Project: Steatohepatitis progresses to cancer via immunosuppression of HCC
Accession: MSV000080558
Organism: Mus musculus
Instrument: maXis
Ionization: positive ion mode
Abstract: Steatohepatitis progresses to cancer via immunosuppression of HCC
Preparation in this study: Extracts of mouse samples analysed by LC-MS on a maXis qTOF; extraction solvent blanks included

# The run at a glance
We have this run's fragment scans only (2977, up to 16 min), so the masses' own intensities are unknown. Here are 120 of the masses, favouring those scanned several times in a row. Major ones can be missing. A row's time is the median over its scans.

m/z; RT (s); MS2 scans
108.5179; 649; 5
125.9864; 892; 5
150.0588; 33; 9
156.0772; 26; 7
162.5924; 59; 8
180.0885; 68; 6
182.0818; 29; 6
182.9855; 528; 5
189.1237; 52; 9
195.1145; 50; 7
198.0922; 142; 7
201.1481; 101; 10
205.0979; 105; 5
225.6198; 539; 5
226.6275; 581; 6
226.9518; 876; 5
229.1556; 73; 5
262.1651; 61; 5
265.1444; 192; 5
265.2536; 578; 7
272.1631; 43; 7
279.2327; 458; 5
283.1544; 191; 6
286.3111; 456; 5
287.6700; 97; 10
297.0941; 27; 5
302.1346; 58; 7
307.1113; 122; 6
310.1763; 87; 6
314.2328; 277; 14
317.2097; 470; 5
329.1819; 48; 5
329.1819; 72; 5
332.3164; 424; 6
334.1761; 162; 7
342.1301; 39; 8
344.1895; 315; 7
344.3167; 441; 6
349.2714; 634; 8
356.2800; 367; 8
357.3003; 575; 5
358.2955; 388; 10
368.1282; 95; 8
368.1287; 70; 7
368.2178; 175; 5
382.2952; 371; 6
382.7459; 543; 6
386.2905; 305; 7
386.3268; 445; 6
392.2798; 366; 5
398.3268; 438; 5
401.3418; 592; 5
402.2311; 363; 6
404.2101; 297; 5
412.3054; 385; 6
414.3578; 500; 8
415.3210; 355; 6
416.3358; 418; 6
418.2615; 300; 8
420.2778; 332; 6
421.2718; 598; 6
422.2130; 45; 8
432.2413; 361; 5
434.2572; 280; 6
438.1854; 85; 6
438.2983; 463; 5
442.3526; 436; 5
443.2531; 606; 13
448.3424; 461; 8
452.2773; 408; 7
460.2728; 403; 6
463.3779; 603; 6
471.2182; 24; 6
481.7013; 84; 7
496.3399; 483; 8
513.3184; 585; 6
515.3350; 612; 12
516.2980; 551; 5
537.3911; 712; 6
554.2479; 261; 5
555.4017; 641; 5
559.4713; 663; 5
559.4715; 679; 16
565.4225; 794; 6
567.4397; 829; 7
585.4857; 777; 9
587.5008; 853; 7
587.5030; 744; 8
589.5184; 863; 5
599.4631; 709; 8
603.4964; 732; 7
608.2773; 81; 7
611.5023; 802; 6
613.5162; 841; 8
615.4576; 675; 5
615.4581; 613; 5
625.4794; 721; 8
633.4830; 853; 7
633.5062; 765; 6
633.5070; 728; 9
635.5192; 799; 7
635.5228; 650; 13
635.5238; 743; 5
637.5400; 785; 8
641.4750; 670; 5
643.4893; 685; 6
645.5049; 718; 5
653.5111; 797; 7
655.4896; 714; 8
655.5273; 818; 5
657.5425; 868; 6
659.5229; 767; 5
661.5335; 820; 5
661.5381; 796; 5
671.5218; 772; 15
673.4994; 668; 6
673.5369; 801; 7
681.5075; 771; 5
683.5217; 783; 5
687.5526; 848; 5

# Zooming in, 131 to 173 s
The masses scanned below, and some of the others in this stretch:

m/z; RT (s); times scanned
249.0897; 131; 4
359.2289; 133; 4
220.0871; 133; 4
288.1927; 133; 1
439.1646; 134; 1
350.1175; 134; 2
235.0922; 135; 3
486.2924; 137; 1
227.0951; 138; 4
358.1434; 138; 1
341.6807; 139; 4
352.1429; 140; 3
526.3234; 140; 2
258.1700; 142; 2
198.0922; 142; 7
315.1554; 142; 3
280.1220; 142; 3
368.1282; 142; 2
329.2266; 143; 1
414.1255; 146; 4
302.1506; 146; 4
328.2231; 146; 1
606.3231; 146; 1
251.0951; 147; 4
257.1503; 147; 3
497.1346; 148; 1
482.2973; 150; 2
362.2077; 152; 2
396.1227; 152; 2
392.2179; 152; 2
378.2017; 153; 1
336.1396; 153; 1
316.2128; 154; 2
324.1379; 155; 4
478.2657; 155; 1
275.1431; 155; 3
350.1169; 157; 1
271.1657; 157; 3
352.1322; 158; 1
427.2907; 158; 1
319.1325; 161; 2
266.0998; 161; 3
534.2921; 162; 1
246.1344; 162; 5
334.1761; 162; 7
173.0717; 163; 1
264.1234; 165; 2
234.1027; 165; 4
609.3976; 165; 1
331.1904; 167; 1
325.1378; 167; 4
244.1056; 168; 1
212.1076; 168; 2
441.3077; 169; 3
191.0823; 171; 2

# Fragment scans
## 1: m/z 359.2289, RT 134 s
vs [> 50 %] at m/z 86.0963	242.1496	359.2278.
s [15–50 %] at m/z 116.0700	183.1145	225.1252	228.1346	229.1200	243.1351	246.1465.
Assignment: C16H31N4O5+; most likely C16H30N4O5 as [M+H]+. No structure assigned. Estimated probability 0.97.
Candidates for C16H30N4O5 [M+H]+, with the chance of each: Ile-Gln-Val, CCC(C)C(N)C(=O)NC(CCC(N)=O)C(=O)NC(C(=O)O)C(C)C (0.13); Leu-Gln-Val, CC(C)CC(N)C(=O)NC(CCC(N)=O)C(=O)NC(C(=O)O)C(C)C (0.05); other (0.82)
Assigned peaks: m/z 359.2278 C16H31N4O5+ (precursor); m/z 243.1351 C11H19N2O4+; m/z 242.1496 C11H20N3O3+; m/z 229.1200 C10H17N2O4+; m/z 228.1346 C10H18N3O3+; m/z 225.1252 C11H17N2O3+; m/z 116.0700 C5H10NO2+; m/z 86.0963 C5H12N+

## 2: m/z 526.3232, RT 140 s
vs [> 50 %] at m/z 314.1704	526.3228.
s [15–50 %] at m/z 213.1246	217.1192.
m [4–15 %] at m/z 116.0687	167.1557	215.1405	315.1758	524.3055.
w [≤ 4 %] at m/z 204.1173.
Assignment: C25H44N5O7+; most likely C25H43N5O7 as [M+H]+. No structure assigned. Estimated probability 0.95. Class: Polypeptides.
Candidates for C25H43N5O7 [M+H]+, with the chance of each: CCC(C)C(NC(=O)C(N)C(C)C)C(=O)N1CCCC1C(=O)N1CCCC1C(=O)NC(C(=O)O)C(C)O (in silico) (0.10); CC(C)CC(NC(=O)C(N)C(C)C)C(=O)N1CCCC1C(=O)N1CCCC1C(=O)NC(C(=O)O)C(C)O (in silico) (0.07); other (0.83)
Assigned peaks: m/z 526.3228 C25H44N5O7+ (precursor); m/z 314.1704 C14H24N3O5+; m/z 217.1192 C9H17N2O4+; m/z 215.1405 C10H19N2O3+; m/z 213.1246 C10H17N2O3+

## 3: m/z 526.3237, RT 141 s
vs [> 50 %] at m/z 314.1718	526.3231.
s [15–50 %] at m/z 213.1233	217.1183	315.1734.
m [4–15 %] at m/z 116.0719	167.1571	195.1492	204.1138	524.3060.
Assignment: C25H44N5O7+; most likely C25H43N5O7 as [M+H]+. No structure assigned. Estimated probability 0.95. Class: Polypeptides.
Candidates for C25H43N5O7 [M+H]+, with the chance of each: CCC(C)C(NC(=O)C(N)C(C)C)C(=O)N1CCCC1C(=O)N1CCCC1C(=O)NC(C(=O)O)C(C)O (in silico) (0.10); CC(C)CC(NC(=O)C(N)C(C)C)C(=O)N1CCCC1C(=O)N1CCCC1C(=O)NC(C(=O)O)C(C)O (in silico) (0.07); other (0.83)
Assigned peaks: m/z 526.3231 C25H44N5O7+ (precursor); m/z 314.1718 C14H24N3O5+; m/z 217.1183 C9H17N2O4+; m/z 213.1233 C10H17N2O3+; m/z 204.1138 C11H14N3O+; m/z 195.1492 C11H19N2O+

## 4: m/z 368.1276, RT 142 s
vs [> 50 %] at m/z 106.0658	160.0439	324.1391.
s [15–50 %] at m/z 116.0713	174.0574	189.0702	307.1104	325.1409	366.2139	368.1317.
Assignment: Tentatively CC1(C)SC(C(NC(=O)C(N)c2ccccc2)C(=O)O)NC1C(=O)O or a related isomer (C16H21N3O5S, [M+H]+). Estimated probability 0.50.
Candidates for C16H21N3O5S [M+H]+, with the chance of each: CC1(C)SC(C(NC(=O)C(N)c2ccccc2)C(=O)O)NC1C(=O)O (0.41); other (0.59)
Assigned peaks: m/z 368.1317 C16H22N3O5S+ (precursor); m/z 324.1391 C15H22N3O3S+ loss of CO2; m/z 307.1104 C15H19N2O3S+ loss of CH3NO2; m/z 174.0574 C7H12NO2S+; m/z 160.0439 C6H10NO2S+; m/z 116.0713 C5H10NO2+; m/z 106.0658 C7H8N+

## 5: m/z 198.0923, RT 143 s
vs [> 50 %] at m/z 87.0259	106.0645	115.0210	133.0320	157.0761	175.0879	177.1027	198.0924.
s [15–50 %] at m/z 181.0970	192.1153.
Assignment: No annotation.

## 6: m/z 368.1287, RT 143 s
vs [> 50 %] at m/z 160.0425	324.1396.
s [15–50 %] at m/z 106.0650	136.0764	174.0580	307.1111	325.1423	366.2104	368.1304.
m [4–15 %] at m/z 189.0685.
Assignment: C16H22N3O5S+; most likely C16H21N3O5S as [M+H]+. No structure assigned. Estimated probability 0.92. Class: Carboxylic acids and derivatives.
Candidates for C16H21N3O5S [M+H]+, with the chance of each: CC1(C)SC(C(NC(=O)C(N)c2ccccc2)C(=O)O)NC1C(=O)O (0.51); other (0.49)
Assigned peaks: m/z 368.1304 C16H22N3O5S+ (precursor); m/z 324.1396 C15H22N3O3S+ loss of CO2; m/z 307.1111 C15H19N2O3S+ loss of CH3NO2; m/z 189.0685 C7H13N2O2S+; m/z 174.0580 C7H12NO2S+; m/z 160.0425 C6H10NO2S+; m/z 136.0764 C8H10NO+; m/z 106.0650 C7H8N+

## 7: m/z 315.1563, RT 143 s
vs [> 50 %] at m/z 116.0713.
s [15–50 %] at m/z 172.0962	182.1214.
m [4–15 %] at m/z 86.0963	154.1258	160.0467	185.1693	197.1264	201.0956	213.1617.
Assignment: Best ion formula, uncertain: C14H23N2O6+. This scan alone may not settle the call. Estimated probability 0.81.
Assigned peaks: m/z 172.0962 C8H14NO3+; m/z 116.0713 C5H10NO2+; m/z 86.0963 C5H12N+

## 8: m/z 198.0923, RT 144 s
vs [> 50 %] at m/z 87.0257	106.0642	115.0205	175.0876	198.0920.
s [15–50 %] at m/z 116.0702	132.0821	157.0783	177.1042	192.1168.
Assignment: Unknown.

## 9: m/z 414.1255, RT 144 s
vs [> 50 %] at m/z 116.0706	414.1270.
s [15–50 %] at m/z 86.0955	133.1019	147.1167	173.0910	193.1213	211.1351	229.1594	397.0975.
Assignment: Precursor loses NH3 to 397.0975. Fragments with one fitting formula: 147.1167 C11H15+, 133.1019 C10H13+, 116.0706 C5H10NO2+, 86.0955 C5H12N+. Often a marker: 86.0955 (leucine or isoleucine immonium); isomers are possible.

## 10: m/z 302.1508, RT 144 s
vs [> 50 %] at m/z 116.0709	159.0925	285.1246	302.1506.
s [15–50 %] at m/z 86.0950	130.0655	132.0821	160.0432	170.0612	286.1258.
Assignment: C16H20N3O3+; most likely C16H19N3O3 as [M+H]+. No structure assigned. Estimated probability 0.83. Class: Carboxylic acids and derivatives.
Assigned peaks: m/z 302.1506 C16H20N3O3+ (precursor); m/z 285.1246 C16H17N2O3+ loss of NH3; m/z 170.0612 C11H8NO+; m/z 159.0925 C10H11N2+; m/z 130.0655 C9H8N+; m/z 116.0709 C5H10NO2+

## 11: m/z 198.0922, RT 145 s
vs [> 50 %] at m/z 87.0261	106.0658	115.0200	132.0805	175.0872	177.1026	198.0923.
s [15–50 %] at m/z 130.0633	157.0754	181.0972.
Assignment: Fragments with one fitting formula: 132.0805 C9H10N+, 106.0658 C7H8N+.

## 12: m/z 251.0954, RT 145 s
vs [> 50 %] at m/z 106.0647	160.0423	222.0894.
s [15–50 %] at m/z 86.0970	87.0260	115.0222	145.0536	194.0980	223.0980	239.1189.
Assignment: Fragments with one fitting formula: 106.0647 C7H8N+, 86.0970 C5H12N+. Often a marker: 86.0970 (leucine or isoleucine immonium); isomers are possible.

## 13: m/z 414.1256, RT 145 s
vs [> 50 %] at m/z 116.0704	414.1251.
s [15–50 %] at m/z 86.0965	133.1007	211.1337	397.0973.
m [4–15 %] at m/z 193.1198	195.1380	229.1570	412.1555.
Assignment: Fragments with one fitting formula: 133.1007 C10H13+, 116.0704 C5H10NO2+, 86.0965 C5H12N+. Often a marker: 86.0965 (leucine or isoleucine immonium); isomers are possible.

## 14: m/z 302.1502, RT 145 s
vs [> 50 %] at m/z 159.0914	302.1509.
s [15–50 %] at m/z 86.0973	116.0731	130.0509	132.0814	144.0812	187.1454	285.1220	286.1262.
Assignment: trp-pro, NC(Cc1c[nH]c2ccccc12)C(=O)N1CCCC1C(=O)O or a close isomer (C16H19N3O3, [M+H]+). Estimated probability 0.92. Class: Carboxylic acids and derivatives.
Assigned peaks: m/z 302.1509 C16H20N3O3+ (precursor); m/z 285.1220 C16H17N2O3+ loss of NH3; m/z 159.0914 C10H11N2+; m/z 144.0812 C10H10N+; m/z 132.0814 C9H10N+; m/z 130.0509 C5H8NO3+; m/z 86.0973 C5H12N+

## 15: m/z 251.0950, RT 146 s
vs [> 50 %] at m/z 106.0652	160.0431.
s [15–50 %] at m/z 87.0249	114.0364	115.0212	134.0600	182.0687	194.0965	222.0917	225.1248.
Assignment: Fragments with one fitting formula: 106.0652 C7H8N+.

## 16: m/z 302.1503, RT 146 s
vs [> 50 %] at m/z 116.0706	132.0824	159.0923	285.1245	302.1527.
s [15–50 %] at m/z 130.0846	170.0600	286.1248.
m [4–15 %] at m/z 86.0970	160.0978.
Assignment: Precursor loses NH3 to 285.1245. Tentative formulas, best first: C16H20N3O3+, score 0.93. If right, neutral C16H19N3O3, [M+H]+. If C16H20N3O3+: assigned ions: 285.1245 C16H17N2O3+, 170.0600 C11H8NO+, 159.0923 C10H11N2+, 116.0706 C5H10NO2+, 86.0970 C5H12N+. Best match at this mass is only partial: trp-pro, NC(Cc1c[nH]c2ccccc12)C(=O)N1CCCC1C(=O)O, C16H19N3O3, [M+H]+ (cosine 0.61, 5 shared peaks).

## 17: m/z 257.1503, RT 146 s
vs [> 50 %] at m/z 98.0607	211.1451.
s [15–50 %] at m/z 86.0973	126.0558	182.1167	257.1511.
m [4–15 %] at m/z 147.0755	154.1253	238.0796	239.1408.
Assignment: C12H21N2O4+; most likely C12H20N2O4 as [M+H]+. No structure assigned. Estimated probability 0.91. Class: Carboxylic acids and derivatives.
Candidates for C12H20N2O4 [M+H]+, with the chance of each: CCC(C)C(NC(=O)CN1CCCC1=O)C(=O)O (0.35); CCC(C)C(NC(=O)C1CCCN1C=O)C(=O)O (in silico) (0.07); CCC(C)C(NC(=O)C1CCC(=O)N1C)C(=O)O (0.04); other (0.54)
Assigned peaks: m/z 257.1511 C12H21N2O4+ (precursor); m/z 239.1408 C12H19N2O3+ loss of H2O; m/z 211.1451 C11H19N2O2+ loss of CH2O2; m/z 182.1167 C10H16NO2+ loss of C2H5NO2; m/z 147.0755 C5H11N2O3+; m/z 126.0558 C6H8NO2+; m/z 98.0607 C5H8NO+; m/z 86.0973 C5H12N+

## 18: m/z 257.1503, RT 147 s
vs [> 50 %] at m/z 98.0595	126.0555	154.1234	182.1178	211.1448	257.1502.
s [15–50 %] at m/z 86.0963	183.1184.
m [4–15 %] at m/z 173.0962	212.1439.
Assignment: C12H21N2O4+; most likely C12H20N2O4 as [M+H]+. No structure assigned. Estimated probability 0.92. Class: Carboxylic acids and derivatives.
Candidates for C12H20N2O4 [M+H]+, with the chance of each: CCC(C)C(NC(=O)CN1CCCC1=O)C(=O)O (0.35); CCC(C)C(NC(=O)C1CCCN1C=O)C(=O)O (in silico) (0.07); CCC(C)C(NC(=O)C1CCC(=O)N1C)C(=O)O (0.04); other (0.54)
Assigned peaks: m/z 257.1502 C12H21N2O4+ (precursor); m/z 211.1448 C11H19N2O2+ loss of CH2O2; m/z 182.1178 C10H16NO2+ loss of C2H5NO2; m/z 154.1234 C9H16NO+; m/z 126.0555 C6H8NO2+; m/z 98.0595 C5H8NO+; m/z 86.0963 C5H12N+

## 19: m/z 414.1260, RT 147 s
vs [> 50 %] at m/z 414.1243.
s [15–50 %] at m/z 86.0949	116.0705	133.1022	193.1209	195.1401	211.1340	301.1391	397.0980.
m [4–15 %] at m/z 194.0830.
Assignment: Precursor loses NH3 to 397.0980. Fragments with one fitting formula: 133.1022 C10H13+, 116.0705 C5H10NO2+.

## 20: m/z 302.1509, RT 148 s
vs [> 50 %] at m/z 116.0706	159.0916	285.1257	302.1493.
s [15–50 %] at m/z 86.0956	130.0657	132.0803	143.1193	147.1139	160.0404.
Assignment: [M+H]+ of C16H19N3O3; probably trp-pro, NC(Cc1c[nH]c2ccccc12)C(=O)N1CCCC1C(=O)O or a near isomer. Estimated probability 0.75. Class: Carboxylic acids and derivatives.
Candidates for C16H19N3O3 [M+H]+, with the chance of each: trp-pro, NC(Cc1c[nH]c2ccccc12)C(=O)N1CCCC1C(=O)O (0.43); NC(Cc1cc2ccccc2[nH]1)C(=O)N1CCCC1C(=O)O (0.21); other (0.36)
Assigned peaks: m/z 302.1493 C16H20N3O3+ (precursor); m/z 160.0404 C9H6NO2+; m/z 159.0916 C10H11N2+; m/z 147.1139 C6H15N2O2+; m/z 132.0803 C9H10N+; m/z 130.0657 C9H8N+; m/z 116.0706 C5H10NO2+; m/z 86.0956 C5H12N+

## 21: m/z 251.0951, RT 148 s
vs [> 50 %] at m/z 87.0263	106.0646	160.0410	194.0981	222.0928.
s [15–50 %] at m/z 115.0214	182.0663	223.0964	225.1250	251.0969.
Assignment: Fragments with one fitting formula: 106.0646 C7H8N+.

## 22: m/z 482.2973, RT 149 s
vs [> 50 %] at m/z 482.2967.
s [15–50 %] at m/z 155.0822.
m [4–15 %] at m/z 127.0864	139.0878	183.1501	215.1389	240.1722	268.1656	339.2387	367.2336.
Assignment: C23H40N5O6+; most likely C23H39N5O6 as [M+H]+. No structure assigned. Estimated probability 0.96. Class: Polypeptides.
Assigned peaks: m/z 482.2967 C23H40N5O6+ (precursor); m/z 367.2336 C18H31N4O4+; m/z 339.2387 C17H31N4O3+; m/z 268.1656 C13H22N3O3+; m/z 215.1389 C10H19N2O3+; m/z 183.1501 C10H19N2O+; m/z 155.0822 C7H11N2O2+; m/z 139.0878 C7H11N2O+; m/z 127.0864 C6H11N2O+

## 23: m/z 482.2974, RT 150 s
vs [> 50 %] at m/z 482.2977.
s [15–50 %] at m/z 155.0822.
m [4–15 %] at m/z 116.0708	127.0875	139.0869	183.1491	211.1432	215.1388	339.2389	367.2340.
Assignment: C23H40N5O6+; most likely C23H39N5O6 as [M+H]+. No structure assigned. Estimated probability 0.97. Class: Polypeptides.
Assigned peaks: m/z 482.2977 C23H40N5O6+ (precursor); m/z 367.2340 C18H31N4O4+; m/z 339.2389 C17H31N4O3+; m/z 215.1388 C10H19N2O3+; m/z 183.1491 C10H19N2O+; m/z 155.0822 C7H11N2O2+; m/z 139.0869 C7H11N2O+; m/z 127.0875 C6H11N2O+; m/z 116.0708 C5H10NO2+

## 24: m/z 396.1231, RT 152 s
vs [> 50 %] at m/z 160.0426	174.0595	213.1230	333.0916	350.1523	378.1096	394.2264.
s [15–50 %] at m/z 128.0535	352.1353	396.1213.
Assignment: C17H22N3O6S+; most likely C17H21N3O6S as [M+H]+. No structure assigned. Estimated probability 0.80.
Assigned peaks: m/z 396.1213 C17H22N3O6S+ (precursor); m/z 378.1096 C17H20N3O5S+ loss of H2O; m/z 352.1353 C16H22N3O4S+ loss of CO2; m/z 333.0916 C16H17N2O4S+ loss of CH5NO2; m/z 213.1230 C10H17N2O3+; m/z 174.0595 C7H12NO2S+; m/z 160.0426 C6H10NO2S+; m/z 128.0535 C6H10NS+

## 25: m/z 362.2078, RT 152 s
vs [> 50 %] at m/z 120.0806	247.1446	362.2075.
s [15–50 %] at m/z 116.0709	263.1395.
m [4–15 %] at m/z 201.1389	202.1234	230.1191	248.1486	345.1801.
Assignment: Tentatively Val-Phe-Pro, CC(C)C(N)C(=O)NC(Cc1ccccc1)C(=O)N1CCCC1C(=O)O or a related isomer (C19H27N3O4, [M+H]+). Estimated probability 0.52. Class: Carboxylic acids and derivatives.
Assigned peaks: m/z 362.2075 C19H28N3O4+ (precursor); m/z 345.1801 C19H25N2O4+ loss of NH3; m/z 263.1395 C14H19N2O3+ loss of C5H9NO; m/z 247.1446 C14H19N2O2+; m/z 230.1191 C14H16NO2+; m/z 202.1234 C13H16NO+; m/z 201.1389 C13H17N2+; m/z 120.0806 C8H10N+; m/z 116.0709 C5H10NO2+

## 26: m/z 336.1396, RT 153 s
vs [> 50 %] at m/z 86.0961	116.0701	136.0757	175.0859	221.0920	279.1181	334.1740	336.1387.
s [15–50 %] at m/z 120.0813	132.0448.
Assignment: Fragments with one fitting formula: 120.0813 C8H10N+, 116.0701 C5H10NO2+, 86.0961 C5H12N+. Often a marker: 120.0813 (phenylalanine immonium), 86.0961 (leucine or isoleucine immonium); isomers are possible.

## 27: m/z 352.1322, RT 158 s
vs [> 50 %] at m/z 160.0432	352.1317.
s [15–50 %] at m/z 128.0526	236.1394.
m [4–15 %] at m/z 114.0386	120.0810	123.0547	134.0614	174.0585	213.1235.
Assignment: C16H22N3O4S+; most likely C16H21N3O4S as [M+H]+. No structure assigned. Estimated probability 0.91.
Candidates for C16H21N3O4S [M+H]+, with the chance of each: CC1(C)SC(C(C=O)NC(=O)C(N)c2ccccc2)NC1C(=O)O (0.26); Epicillin, CC1(C)SC2C(NC(=O)C(N)C3=CCC=CC3)C(=O)N2C1C(=O)O (0.24); other (0.50)
Assigned peaks: m/z 352.1317 C16H22N3O4S+ (precursor); m/z 236.1394 C12H18N3O2+; m/z 213.1235 C10H17N2O3+; m/z 174.0585 C7H12NO2S+; m/z 160.0432 C6H10NO2S+; m/z 128.0526 C6H10NS+; m/z 123.0547 C6H7N2O+; m/z 120.0810 C8H10N+

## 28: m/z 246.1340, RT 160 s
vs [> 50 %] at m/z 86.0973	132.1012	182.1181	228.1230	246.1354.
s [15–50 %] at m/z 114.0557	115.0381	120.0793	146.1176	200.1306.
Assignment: C11H20NO5+; most likely C11H19NO5 as [M+H]+. No structure assigned. Estimated probability 0.96. Class: Carboxylic acids and derivatives.
Candidates for C11H19NO5 [M+H]+, with the chance of each: 2-(4-carboxybutanoylamino)-3-methylpentanoic acid, CCC(C)C(NC(=O)CCCC(=O)O)C(=O)O (0.10); 2-(4-carboxybutanoylamino)-4-methylpentanoic acid, CC(C)CC(NC(=O)CCCC(=O)O)C(=O)O (0.06); other (0.84)
Assigned peaks: m/z 246.1354 C11H20NO5+ (precursor); m/z 228.1230 C11H18NO4+ loss of H2O; m/z 182.1181 C10H16NO2+ loss of CH2O2 + H2O; m/z 146.1176 C7H16NO2+; m/z 132.1012 C6H14NO2+; m/z 115.0381 C5H7O3+; m/z 114.0557 C5H8NO2+; m/z 86.0973 C5H12N+

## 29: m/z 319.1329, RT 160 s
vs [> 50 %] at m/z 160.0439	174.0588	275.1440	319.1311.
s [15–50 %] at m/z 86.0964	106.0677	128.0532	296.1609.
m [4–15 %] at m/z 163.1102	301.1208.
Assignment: C13H23N2O5S+; most likely C13H22N2O5S as [M+H]+. No structure assigned. Estimated probability 0.91. Class: Carboxylic acids and derivatives.
Assigned peaks: m/z 319.1311 C13H23N2O5S+ (precursor); m/z 301.1208 C13H21N2O4S+ loss of H2O; m/z 275.1440 C12H23N2O3S+ loss of CO2; m/z 174.0588 C7H12NO2S+; m/z 160.0439 C6H10NO2S+; m/z 128.0532 C6H10NS+; m/z 106.0677 C4H12NS+; m/z 86.0964 C5H12N+

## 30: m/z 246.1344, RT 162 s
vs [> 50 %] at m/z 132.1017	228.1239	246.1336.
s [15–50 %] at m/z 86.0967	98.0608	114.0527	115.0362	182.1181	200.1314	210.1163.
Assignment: C11H20NO5+; most likely C11H19NO5 as [M+H]+. No structure assigned. Estimated probability 0.95. Class: Carboxylic acids and derivatives.
Candidates for C11H19NO5 [M+H]+, with the chance of each: 2-(4-carboxybutanoylamino)-3-methylpentanoic acid, CCC(C)C(NC(=O)CCCC(=O)O)C(=O)O (0.10); 2-(4-carboxybutanoylamino)-4-methylpentanoic acid, CC(C)CC(NC(=O)CCCC(=O)O)C(=O)O (0.06); other (0.84)
Assigned peaks: m/z 246.1336 C11H20NO5+ (precursor); m/z 228.1239 C11H18NO4+ loss of H2O; m/z 182.1181 C10H16NO2+ loss of CH2O2 + H2O; m/z 132.1017 C6H14NO2+; m/z 98.0608 C5H8NO+; m/z 86.0967 C5H12N+

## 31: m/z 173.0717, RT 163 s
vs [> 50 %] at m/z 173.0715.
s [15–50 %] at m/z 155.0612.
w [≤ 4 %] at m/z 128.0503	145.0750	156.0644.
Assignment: C10H9N2O+; most likely C10H8N2O as [M+H]+. No structure assigned. Estimated probability 1.00.
Assigned peaks: m/z 173.0715 C10H9N2O+ (precursor); m/z 155.0612 C10H7N2+ loss of H2O; m/z 128.0503 C9H6N+ loss of CH3NO

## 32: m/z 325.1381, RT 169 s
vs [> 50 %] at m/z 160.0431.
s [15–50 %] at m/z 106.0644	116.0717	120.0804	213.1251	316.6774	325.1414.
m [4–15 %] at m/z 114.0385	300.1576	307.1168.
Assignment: Best ion formula, uncertain: C15H21N2O6+. This spectrum alone may not be enough to confirm it.

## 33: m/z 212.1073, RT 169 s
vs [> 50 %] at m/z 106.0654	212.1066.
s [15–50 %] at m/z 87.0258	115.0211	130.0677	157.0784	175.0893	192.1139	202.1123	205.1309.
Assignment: Fragments with one fitting formula: 106.0654 C7H8N+.

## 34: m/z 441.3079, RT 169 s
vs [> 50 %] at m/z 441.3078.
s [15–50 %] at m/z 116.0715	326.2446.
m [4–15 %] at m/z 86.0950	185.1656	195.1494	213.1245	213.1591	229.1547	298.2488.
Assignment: Best ion formula, uncertain: C22H41N4O5+. Estimated probability 0.59.
Assigned peaks: m/z 441.3078 C22H41N4O5+ (precursor); m/z 326.2446 C17H32N3O3+; m/z 298.2488 C16H32N3O2+; m/z 229.1547 C11H21N2O3+; m/z 213.1591 C11H21N2O2+; m/z 213.1245 C10H17N2O3+; m/z 195.1494 C11H19N2O+; m/z 185.1656 C10H21N2O+; m/z 116.0715 C5H10NO2+

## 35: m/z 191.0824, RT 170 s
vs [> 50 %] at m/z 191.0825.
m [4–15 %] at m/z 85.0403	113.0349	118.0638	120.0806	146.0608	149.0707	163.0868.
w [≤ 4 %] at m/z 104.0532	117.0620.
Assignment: Best ion formula, uncertain: C10H11N2O2+. Estimated probability 0.74.
Assigned peaks: m/z 191.0825 C10H11N2O2+ (precursor); m/z 163.0868 C9H11N2O+ loss of CO; m/z 149.0707 C8H9N2O+ loss of C2H2O; m/z 146.0608 C9H8NO+ loss of CH3NO; m/z 120.0806 C8H10N+ loss of C2HNO2; m/z 113.0349 C4H5N2O2+ loss of C6H6; m/z 85.0403 C3H5N2O+

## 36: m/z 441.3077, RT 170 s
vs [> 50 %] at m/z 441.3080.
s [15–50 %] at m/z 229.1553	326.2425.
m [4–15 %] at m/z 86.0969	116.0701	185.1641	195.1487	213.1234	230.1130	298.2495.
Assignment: C22H41N4O5+; most likely C22H40N4O5 as [M+H]+. No structure assigned. Estimated probability 0.92.
Assigned peaks: m/z 441.3080 C22H41N4O5+ (precursor); m/z 326.2425 C17H32N3O3+; m/z 298.2495 C16H32N3O2+; m/z 230.1130 C9H16N3O4+; m/z 229.1553 C11H21N2O3+; m/z 213.1234 C10H17N2O3+; m/z 195.1487 C11H19N2O+; m/z 185.1641 C10H21N2O+; m/z 116.0701 C5H10NO2+; m/z 86.0969 C5H12N+

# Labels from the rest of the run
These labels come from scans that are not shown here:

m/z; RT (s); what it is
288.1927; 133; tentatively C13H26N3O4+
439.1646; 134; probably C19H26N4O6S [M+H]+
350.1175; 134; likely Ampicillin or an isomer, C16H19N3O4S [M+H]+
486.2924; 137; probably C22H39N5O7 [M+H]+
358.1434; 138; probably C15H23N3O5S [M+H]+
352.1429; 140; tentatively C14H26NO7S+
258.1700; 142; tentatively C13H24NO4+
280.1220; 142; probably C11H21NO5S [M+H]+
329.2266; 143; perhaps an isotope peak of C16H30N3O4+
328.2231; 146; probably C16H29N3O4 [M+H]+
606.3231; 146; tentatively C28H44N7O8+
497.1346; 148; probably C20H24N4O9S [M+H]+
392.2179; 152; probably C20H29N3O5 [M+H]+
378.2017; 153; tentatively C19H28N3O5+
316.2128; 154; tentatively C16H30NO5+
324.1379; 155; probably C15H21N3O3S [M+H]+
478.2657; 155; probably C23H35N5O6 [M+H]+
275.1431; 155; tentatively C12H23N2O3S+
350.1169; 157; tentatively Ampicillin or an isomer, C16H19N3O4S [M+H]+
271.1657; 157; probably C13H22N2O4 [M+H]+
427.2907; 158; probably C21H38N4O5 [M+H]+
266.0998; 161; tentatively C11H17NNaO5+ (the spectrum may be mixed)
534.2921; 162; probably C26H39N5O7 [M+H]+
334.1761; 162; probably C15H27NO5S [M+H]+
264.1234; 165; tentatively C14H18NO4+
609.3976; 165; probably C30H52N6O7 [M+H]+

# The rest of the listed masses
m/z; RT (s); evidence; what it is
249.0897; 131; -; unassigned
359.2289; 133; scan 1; probably C16H30N4O5 [M+H]+
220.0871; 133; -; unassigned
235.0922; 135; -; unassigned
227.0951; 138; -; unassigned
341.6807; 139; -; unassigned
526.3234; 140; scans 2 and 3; probably C25H43N5O7 [M+H]+
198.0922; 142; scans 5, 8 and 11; unassigned
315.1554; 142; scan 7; tentatively C14H23N2O6+
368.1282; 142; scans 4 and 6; tentatively CC1(C)SC(C(NC(=O)C(N)c2ccccc2)C(=O)O)NC1C(=O)O or an isomer, C16H21N3O5S [M+H]+
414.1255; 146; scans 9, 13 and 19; unassigned
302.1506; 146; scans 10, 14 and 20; trp-pro or an isomer, C16H19N3O3 [M+H]+
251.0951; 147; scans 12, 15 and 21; unassigned
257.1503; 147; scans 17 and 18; probably C12H20N2O4 [M+H]+
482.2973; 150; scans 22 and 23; probably C23H39N5O6 [M+H]+
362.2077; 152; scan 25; tentatively Val-Phe-Pro or an isomer, C19H27N3O4 [M+H]+
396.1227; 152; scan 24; probably C17H21N3O6S [M+H]+
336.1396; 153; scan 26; unassigned
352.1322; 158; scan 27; probably C16H21N3O4S [M+H]+
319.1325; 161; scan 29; probably C13H22N2O5S [M+H]+
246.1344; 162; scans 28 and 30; probably C11H19NO5 [M+H]+
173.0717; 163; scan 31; probably C10H8N2O [M+H]+
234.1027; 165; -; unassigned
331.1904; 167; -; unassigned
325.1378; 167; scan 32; tentatively C15H21N2O6+
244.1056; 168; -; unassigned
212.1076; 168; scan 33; unassigned
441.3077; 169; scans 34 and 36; probably C22H40N4O5 [M+H]+
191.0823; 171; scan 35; tentatively C10H11N2O2+